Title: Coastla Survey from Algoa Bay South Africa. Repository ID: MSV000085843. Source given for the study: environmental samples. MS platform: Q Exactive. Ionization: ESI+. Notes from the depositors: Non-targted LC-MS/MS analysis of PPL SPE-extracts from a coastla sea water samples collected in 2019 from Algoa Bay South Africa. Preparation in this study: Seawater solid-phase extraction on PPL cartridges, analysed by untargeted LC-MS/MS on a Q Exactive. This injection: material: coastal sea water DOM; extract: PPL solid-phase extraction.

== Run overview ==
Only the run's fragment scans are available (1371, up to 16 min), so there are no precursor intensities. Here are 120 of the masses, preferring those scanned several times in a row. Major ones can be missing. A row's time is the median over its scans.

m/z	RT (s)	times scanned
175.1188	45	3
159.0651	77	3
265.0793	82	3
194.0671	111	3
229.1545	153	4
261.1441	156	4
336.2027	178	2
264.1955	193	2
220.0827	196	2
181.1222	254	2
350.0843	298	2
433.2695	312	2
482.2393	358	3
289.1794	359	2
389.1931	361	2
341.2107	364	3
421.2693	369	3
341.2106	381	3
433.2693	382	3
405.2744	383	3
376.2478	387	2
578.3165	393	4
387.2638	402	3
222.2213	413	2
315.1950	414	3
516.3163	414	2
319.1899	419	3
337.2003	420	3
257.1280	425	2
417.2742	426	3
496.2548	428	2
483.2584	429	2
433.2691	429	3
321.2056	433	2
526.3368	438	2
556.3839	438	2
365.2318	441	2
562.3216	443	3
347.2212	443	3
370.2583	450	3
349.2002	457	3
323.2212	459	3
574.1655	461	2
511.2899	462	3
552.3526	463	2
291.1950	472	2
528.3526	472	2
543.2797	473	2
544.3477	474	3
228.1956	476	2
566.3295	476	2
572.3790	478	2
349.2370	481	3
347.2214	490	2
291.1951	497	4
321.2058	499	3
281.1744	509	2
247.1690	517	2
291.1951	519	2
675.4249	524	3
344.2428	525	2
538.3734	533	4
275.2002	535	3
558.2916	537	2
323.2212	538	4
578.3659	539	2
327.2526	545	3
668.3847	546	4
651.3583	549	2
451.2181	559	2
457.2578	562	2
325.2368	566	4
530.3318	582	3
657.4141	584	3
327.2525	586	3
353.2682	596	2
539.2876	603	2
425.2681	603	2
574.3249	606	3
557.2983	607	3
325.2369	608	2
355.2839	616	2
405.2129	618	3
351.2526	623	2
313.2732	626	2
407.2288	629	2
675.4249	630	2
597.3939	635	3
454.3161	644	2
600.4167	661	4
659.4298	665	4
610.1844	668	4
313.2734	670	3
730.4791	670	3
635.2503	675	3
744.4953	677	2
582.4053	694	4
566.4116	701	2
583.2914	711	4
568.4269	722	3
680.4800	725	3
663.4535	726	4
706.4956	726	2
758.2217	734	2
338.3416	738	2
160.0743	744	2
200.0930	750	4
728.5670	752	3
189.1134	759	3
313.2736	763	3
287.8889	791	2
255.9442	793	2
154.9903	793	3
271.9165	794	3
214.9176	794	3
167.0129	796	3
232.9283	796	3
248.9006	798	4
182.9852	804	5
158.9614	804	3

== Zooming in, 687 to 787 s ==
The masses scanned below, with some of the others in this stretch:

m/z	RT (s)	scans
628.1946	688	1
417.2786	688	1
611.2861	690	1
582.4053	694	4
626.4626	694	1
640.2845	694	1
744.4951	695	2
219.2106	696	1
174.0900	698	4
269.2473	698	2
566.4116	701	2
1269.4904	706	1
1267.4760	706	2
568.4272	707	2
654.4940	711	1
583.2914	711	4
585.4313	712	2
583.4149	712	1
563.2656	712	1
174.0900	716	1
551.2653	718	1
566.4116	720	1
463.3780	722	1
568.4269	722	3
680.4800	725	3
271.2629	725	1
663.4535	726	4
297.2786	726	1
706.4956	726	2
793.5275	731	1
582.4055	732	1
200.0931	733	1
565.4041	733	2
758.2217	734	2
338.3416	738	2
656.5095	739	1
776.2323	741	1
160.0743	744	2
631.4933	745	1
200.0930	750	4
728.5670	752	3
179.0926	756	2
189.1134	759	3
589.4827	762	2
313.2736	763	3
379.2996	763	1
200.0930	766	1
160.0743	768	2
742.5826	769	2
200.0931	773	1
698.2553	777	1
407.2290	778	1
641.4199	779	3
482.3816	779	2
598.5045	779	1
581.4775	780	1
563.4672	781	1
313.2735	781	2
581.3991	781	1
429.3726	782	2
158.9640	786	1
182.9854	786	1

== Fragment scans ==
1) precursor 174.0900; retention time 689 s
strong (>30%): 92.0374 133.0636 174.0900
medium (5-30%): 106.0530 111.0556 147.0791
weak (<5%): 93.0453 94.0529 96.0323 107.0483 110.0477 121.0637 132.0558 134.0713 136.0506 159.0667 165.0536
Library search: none. No formula scored well. Precursor loses HCN to 147.0791. Small ions: 134.0713 C7H8N3+, 132.0558 C7H6N3+.

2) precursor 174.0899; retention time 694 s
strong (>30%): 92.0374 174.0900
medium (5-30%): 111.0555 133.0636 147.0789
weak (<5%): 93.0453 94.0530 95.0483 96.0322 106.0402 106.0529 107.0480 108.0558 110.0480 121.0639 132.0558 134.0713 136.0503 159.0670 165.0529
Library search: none. No formula scored well. Precursor loses HCN to 147.0789. Small ions: 159.0670 C8H7N4+, 134.0713 C7H8N3+, 132.0558 C7H6N3+.

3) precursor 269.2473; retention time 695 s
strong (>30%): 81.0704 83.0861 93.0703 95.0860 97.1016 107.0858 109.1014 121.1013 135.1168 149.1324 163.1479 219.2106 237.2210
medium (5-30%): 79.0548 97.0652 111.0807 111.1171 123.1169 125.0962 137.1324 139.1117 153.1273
The ion is C17H33O2+. Confidence 1.00. Likely class: Fatty Acyls.
Chance of each structure for C17H34O3 [M+H-H2O]+:
7% methyl 7-hydroxyhexadecanoate, CCCCCCCCCC(O)CCCCCC(=O)OC
7% methyl 10-hydroxyhexadecanoate, CCCCCCC(O)CCCCCCCCC(=O)OC
6% methyl 8-hydroxyhexadecanoate, CCCCCCCCC(O)CCCCCCC(=O)OC
5% methyl 6-hydroxyhexadecanoate, CCCCCCCCCCC(O)CCCCC(=O)OC
3% methyl 9-hydroxyhexadecanoate, CCCCCCCC(O)CCCCCCCC(=O)OC
72% other

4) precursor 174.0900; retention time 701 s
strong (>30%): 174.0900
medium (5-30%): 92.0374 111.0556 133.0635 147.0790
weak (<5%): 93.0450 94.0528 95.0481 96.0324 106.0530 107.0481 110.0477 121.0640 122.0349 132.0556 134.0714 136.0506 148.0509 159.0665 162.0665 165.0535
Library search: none. No formula scored well. Precursor loses HCN to 147.0790. Small ions: 134.0714 C7H8N3+, 132.0556 C7H6N3+.

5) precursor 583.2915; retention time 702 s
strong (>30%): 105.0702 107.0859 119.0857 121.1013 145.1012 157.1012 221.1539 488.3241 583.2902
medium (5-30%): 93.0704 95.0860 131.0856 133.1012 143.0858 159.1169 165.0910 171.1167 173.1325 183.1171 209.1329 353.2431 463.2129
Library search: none. No formula scored well. Small ions: 157.1012 C12H13+, 145.1012 C11H13+, 119.0857 C9H11+, 107.0859 C8H11+, 105.0702 C8H9+.

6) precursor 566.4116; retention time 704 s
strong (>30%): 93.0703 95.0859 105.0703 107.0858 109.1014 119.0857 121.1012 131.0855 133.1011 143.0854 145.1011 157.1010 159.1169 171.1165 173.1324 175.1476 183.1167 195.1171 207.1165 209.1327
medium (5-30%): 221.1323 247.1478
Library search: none. No formula scored well. Small ions: 157.1010 C12H13+, 145.1011 C11H13+, 119.0857 C9H11+, 107.0858 C8H11+, 105.0703 C8H9+.

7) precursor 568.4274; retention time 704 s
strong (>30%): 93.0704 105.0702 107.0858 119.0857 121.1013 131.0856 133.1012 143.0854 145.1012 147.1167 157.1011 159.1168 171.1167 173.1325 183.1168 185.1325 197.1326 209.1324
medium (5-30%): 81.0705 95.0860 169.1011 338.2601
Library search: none. Candidate ion formulas, none certain: C36H59NO2P+ 0.17. Small ions: 171.1167 C13H15+, 157.1011 C12H13+, 145.1012 C11H13+, 119.0857 C9H11+, 105.0702 C8H9+.

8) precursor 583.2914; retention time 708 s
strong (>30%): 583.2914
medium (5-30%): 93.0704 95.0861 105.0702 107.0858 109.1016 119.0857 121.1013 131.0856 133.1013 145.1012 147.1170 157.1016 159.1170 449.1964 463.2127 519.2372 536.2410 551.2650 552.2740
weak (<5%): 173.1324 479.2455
Ion formula probably C34H39N4O5+. Confidence 0.69.

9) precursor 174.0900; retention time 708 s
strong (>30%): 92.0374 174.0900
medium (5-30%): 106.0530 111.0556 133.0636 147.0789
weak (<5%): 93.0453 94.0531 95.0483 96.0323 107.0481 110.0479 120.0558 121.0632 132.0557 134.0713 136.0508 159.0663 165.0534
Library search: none. No formula scored well. Precursor loses HCN to 147.0789. Small ions: 134.0713 C7H8N3+, 132.0557 C7H6N3+.

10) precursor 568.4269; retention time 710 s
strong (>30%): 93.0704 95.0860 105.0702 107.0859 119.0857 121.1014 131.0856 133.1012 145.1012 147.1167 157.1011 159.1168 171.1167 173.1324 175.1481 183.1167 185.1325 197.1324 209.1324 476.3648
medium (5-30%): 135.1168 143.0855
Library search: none. Candidate ion formulas, none certain: C36H59NO2P+ 0.20. Small ions: 159.1168 C12H15+, 157.1011 C12H13+, 145.1012 C11H13+, 119.0857 C9H11+, 107.0859 C8H11+.

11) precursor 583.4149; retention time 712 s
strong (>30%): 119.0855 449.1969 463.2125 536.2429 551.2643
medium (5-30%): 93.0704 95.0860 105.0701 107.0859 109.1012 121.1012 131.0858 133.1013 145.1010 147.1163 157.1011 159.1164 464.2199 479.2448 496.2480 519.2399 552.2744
Ion formula probably C40H55O3+. This ion alone may not settle the call.

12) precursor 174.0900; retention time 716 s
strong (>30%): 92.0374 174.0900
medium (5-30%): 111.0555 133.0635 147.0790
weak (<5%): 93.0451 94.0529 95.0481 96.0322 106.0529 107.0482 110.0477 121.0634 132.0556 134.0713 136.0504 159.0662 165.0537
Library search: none. No formula scored well. Precursor loses HCN to 147.0790. Small ions: 134.0713 C7H8N3+, 132.0556 C7H6N3+.

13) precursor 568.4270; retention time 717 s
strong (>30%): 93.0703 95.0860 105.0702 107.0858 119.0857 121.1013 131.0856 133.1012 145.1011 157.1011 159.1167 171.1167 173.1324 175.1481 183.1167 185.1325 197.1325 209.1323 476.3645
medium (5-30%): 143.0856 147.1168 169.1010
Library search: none. Candidate ion formulas, none certain: C36H59NO2P+ 0.20. Small ions: 159.1167 C12H15+, 157.1011 C12H13+, 145.1011 C11H13+, 119.0857 C9H11+, 105.0702 C8H9+.

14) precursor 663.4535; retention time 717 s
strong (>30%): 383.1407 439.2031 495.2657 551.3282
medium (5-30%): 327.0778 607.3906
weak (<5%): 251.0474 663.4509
Likely Tris(2,4-di-tert-butylphenyl)phosphate, CC(C)(C)c1ccc(OP(=O)(Oc2ccc(C(C)(C)C)cc2C(C)(C)C)Oc2ccc(C(C)(C)C)cc2C(C)(C)C)c(C(C)(C)C)c1 (C42H63O4P, [M+H]+). Confidence 0.77. Likely class: Organic phosphoric acids and derivatives.
Chance of each structure for C42H63O4P [M+H]+:
77% Tris(2,4-di-tert-butylphenyl)phosphate, CC(C)(C)c1ccc(OP(=O)(Oc2ccc(C(C)(C)C)cc2C(C)(C)C)Oc2ccc(C(C)(C)C)cc2C(C)(C)C)c(C(C)(C)C)c1
4% tris(3,5-ditert-butylphenyl) phosphate, CC(C)(C)c1cc(OP(=O)(Oc2cc(C(C)(C)C)cc(C(C)(C)C)c2)Oc2cc(C(C)(C)C)cc(C(C)(C)C)c2)cc(C(C)(C)C)c1
19% other

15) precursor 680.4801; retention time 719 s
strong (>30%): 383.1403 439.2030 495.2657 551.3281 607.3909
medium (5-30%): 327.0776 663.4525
Elutes with scan 14, and the two masses fit one molecule, C42H63O4P, as [M+H]+ there and [M+NH4]+ here. Likely Tris(2,4-di-tert-butylphenyl)phosphate, CC(C)(C)c1ccc(OP(=O)(Oc2ccc(C(C)(C)C)cc2C(C)(C)C)Oc2ccc(C(C)(C)C)cc2C(C)(C)C)c(C(C)(C)C)c1 (C42H63O4P, [M+NH4]+). Confidence 0.84. Likely class: Organic phosphoric acids and derivatives.
Chance of each structure for C42H63O4P [M+NH4]+:
84% Tris(2,4-di-tert-butylphenyl)phosphate, CC(C)(C)c1ccc(OP(=O)(Oc2ccc(C(C)(C)C)cc2C(C)(C)C)Oc2ccc(C(C)(C)C)cc2C(C)(C)C)c(C(C)(C)C)c1
16% other

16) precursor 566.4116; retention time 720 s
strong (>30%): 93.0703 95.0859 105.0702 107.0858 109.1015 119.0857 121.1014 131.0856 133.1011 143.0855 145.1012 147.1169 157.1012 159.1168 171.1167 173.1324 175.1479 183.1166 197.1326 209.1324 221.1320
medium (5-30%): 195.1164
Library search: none. Candidate ion formulas, none certain: C36H57NO2P+ 0.13. Small ions: 157.1012 C12H13+, 145.1012 C11H13+, 119.0857 C9H11+, 107.0858 C8H11+, 105.0702 C8H9+.

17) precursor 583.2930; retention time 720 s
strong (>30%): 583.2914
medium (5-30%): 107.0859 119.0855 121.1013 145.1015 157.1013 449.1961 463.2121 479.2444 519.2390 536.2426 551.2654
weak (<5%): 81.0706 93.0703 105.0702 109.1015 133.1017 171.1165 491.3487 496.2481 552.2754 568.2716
Ion formula probably C34H39N4O5+. Confidence 0.69.

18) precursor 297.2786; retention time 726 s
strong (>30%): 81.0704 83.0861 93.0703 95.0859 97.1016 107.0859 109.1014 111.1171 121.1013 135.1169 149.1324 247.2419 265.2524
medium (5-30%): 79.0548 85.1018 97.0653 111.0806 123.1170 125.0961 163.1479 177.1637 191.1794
Likely formula C19H36O2 ([M+H]+, ion C19H37O2+). Confidence 0.84. Likely class: Fatty Acyls.

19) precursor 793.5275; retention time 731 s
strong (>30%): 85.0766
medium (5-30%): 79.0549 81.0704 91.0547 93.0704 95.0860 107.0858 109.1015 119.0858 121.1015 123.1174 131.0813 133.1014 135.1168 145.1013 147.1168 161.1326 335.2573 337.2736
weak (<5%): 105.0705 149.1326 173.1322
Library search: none. No formula scored well. Small ions: 131.0813 C5H11N2O2+, 119.0858 C9H11+, 95.0860 C7H11+, 85.0766 C4H9N2+, 81.0704 C6H9+.

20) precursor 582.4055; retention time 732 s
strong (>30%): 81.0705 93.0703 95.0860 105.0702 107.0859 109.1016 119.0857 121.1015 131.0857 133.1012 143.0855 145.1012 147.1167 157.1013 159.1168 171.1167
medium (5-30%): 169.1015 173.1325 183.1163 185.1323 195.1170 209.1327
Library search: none. No formula scored well. Small ions: 157.1013 C12H13+, 119.0857 C9H11+, 107.0859 C8H11+, 105.0702 C8H9+, 95.0860 C7H11+.

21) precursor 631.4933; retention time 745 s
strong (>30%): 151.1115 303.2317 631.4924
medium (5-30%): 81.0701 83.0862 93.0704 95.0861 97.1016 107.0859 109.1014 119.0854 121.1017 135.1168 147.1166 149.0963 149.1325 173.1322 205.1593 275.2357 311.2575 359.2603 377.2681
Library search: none. No formula scored well. Small ions: 149.0963 C10H13O+, 107.0859 C8H11+, 95.0861 C7H11+, 93.0704 C7H9+, 81.0701 C6H9+.

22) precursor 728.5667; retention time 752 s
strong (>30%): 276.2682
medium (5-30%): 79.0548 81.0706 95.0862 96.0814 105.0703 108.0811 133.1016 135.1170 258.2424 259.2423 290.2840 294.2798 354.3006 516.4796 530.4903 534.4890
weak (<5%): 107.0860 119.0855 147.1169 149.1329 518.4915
Likely formula C41H77NO9 ([M+H]+, ion C41H78NO9+). Confidence 0.94. Likely class: Sphingolipids.

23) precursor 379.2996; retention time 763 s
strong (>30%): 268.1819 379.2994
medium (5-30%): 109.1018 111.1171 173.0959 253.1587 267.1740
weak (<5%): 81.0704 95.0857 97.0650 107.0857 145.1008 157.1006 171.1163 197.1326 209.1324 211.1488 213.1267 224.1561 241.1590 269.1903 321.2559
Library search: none. Candidate ion formulas, none certain: C27H39O+ 0.86. Small ions: 173.0959 C12H13O+, 111.1171 C8H15+, 109.1018 C8H13+.

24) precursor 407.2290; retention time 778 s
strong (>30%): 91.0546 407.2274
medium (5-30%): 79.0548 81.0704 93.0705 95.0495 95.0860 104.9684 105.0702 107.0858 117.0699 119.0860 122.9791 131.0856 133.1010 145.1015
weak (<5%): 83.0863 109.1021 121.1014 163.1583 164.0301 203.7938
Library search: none. No formula scored well. Small ions: 95.0860 C7H11+, 93.0705 C7H9+, 91.0546 C7H7+, 81.0704 C6H9+, 79.0548 C6H7+. Possible markers: 91.0546 (benzyl or tropylium).

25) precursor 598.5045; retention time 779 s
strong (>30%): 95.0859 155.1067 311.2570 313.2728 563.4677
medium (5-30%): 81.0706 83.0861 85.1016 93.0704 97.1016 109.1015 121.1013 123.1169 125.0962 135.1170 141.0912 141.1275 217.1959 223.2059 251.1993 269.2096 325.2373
Ion formula probably C35H68NO6+.

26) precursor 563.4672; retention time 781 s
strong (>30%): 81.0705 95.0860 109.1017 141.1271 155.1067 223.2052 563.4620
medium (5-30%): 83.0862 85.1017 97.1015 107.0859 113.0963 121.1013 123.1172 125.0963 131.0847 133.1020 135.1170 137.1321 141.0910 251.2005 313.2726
Ion formula probably C35H63O5+.

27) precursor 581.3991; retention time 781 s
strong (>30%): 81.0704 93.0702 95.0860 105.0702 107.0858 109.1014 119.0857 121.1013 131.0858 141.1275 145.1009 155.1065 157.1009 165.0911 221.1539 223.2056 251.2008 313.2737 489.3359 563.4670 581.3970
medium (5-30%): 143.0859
Ion formula probably C40H53O3+. The call may need more than this one scan. Confidence 0.52.

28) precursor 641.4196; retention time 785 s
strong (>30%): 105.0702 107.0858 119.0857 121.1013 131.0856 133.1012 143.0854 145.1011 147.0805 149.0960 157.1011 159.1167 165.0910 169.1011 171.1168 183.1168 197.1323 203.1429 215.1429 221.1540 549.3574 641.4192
The ion is C42H57O5+. Confidence 0.95. Likely class: Prenol lipids.
Chance of each structure for C42H58O6 [M+H-H2O]+:
23% Fucoxanthin, CC(=O)OC1CC(C)(C)C(=C=CC(C)=CC=CC(C)=CC=CC=C(C)C=CC=C(C)C(=O)CC23OC2(C)CC(O)CC3(C)C)C(C)(O)C1
77% other

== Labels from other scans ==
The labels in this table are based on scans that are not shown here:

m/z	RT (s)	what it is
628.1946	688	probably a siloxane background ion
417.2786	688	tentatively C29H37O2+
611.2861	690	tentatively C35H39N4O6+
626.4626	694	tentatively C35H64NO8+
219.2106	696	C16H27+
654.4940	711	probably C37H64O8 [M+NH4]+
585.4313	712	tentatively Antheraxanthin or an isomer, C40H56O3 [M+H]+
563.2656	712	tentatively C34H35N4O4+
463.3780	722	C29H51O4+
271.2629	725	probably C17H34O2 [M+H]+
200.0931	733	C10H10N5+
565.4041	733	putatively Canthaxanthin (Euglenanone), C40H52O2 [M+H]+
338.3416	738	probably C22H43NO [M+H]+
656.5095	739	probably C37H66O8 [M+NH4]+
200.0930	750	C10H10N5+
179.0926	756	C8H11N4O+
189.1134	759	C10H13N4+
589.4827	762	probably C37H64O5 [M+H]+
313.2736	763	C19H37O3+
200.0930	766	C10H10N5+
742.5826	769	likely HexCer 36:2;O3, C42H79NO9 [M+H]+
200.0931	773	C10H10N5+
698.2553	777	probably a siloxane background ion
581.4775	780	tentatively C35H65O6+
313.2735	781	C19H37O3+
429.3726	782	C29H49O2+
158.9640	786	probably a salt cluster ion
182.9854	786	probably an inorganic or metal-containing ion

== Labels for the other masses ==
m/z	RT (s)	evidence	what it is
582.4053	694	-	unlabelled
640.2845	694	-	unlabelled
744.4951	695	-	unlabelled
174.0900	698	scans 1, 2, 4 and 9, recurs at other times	unlabelled (perhaps background, or a peak's tail)
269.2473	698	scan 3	C17H33O2+
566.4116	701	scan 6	unlabelled
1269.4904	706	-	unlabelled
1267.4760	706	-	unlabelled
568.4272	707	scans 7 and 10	unlabelled
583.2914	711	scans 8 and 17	tentatively C34H39N4O5+
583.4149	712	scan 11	tentatively C40H55O3+
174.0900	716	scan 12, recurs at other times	unlabelled (perhaps background, or a peak's tail)
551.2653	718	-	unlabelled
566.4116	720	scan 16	unlabelled
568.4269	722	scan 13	unlabelled
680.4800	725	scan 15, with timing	probably [M+NH4]+ of the molecule that gives 663.4535 (likely Tris(2,4-di-tert-butylphenyl)phosphate), usually a lab contaminant
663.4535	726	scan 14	likely Tris(2,4-di-tert-butylphenyl)phosphate, C42H63O4P [M+H]+, usually a lab contaminant
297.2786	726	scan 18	probably C19H36O2 [M+H]+
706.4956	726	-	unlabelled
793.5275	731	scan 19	unlabelled
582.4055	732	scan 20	unlabelled
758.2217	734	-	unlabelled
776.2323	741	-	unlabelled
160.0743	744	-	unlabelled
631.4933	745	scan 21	unlabelled
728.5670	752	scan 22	probably C41H77NO9 [M+H]+
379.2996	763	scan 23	unlabelled
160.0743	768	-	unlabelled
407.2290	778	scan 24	unlabelled
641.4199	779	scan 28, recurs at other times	C42H57O5+ (perhaps background, or a peak's tail)
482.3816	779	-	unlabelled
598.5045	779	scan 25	tentatively C35H68NO6+
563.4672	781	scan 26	tentatively C35H63O5+
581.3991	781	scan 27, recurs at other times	tentatively C40H53O3+ (perhaps background, or a peak's tail)

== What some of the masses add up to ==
- At 726 s, 2 masses probably come from one molecule, likely Tris(2,4-di-tert-butylphenyl)phosphate (C42H63O4P), usually a lab contaminant: 663.4535 [M+H]+ and 680.4800 [M+NH4]+.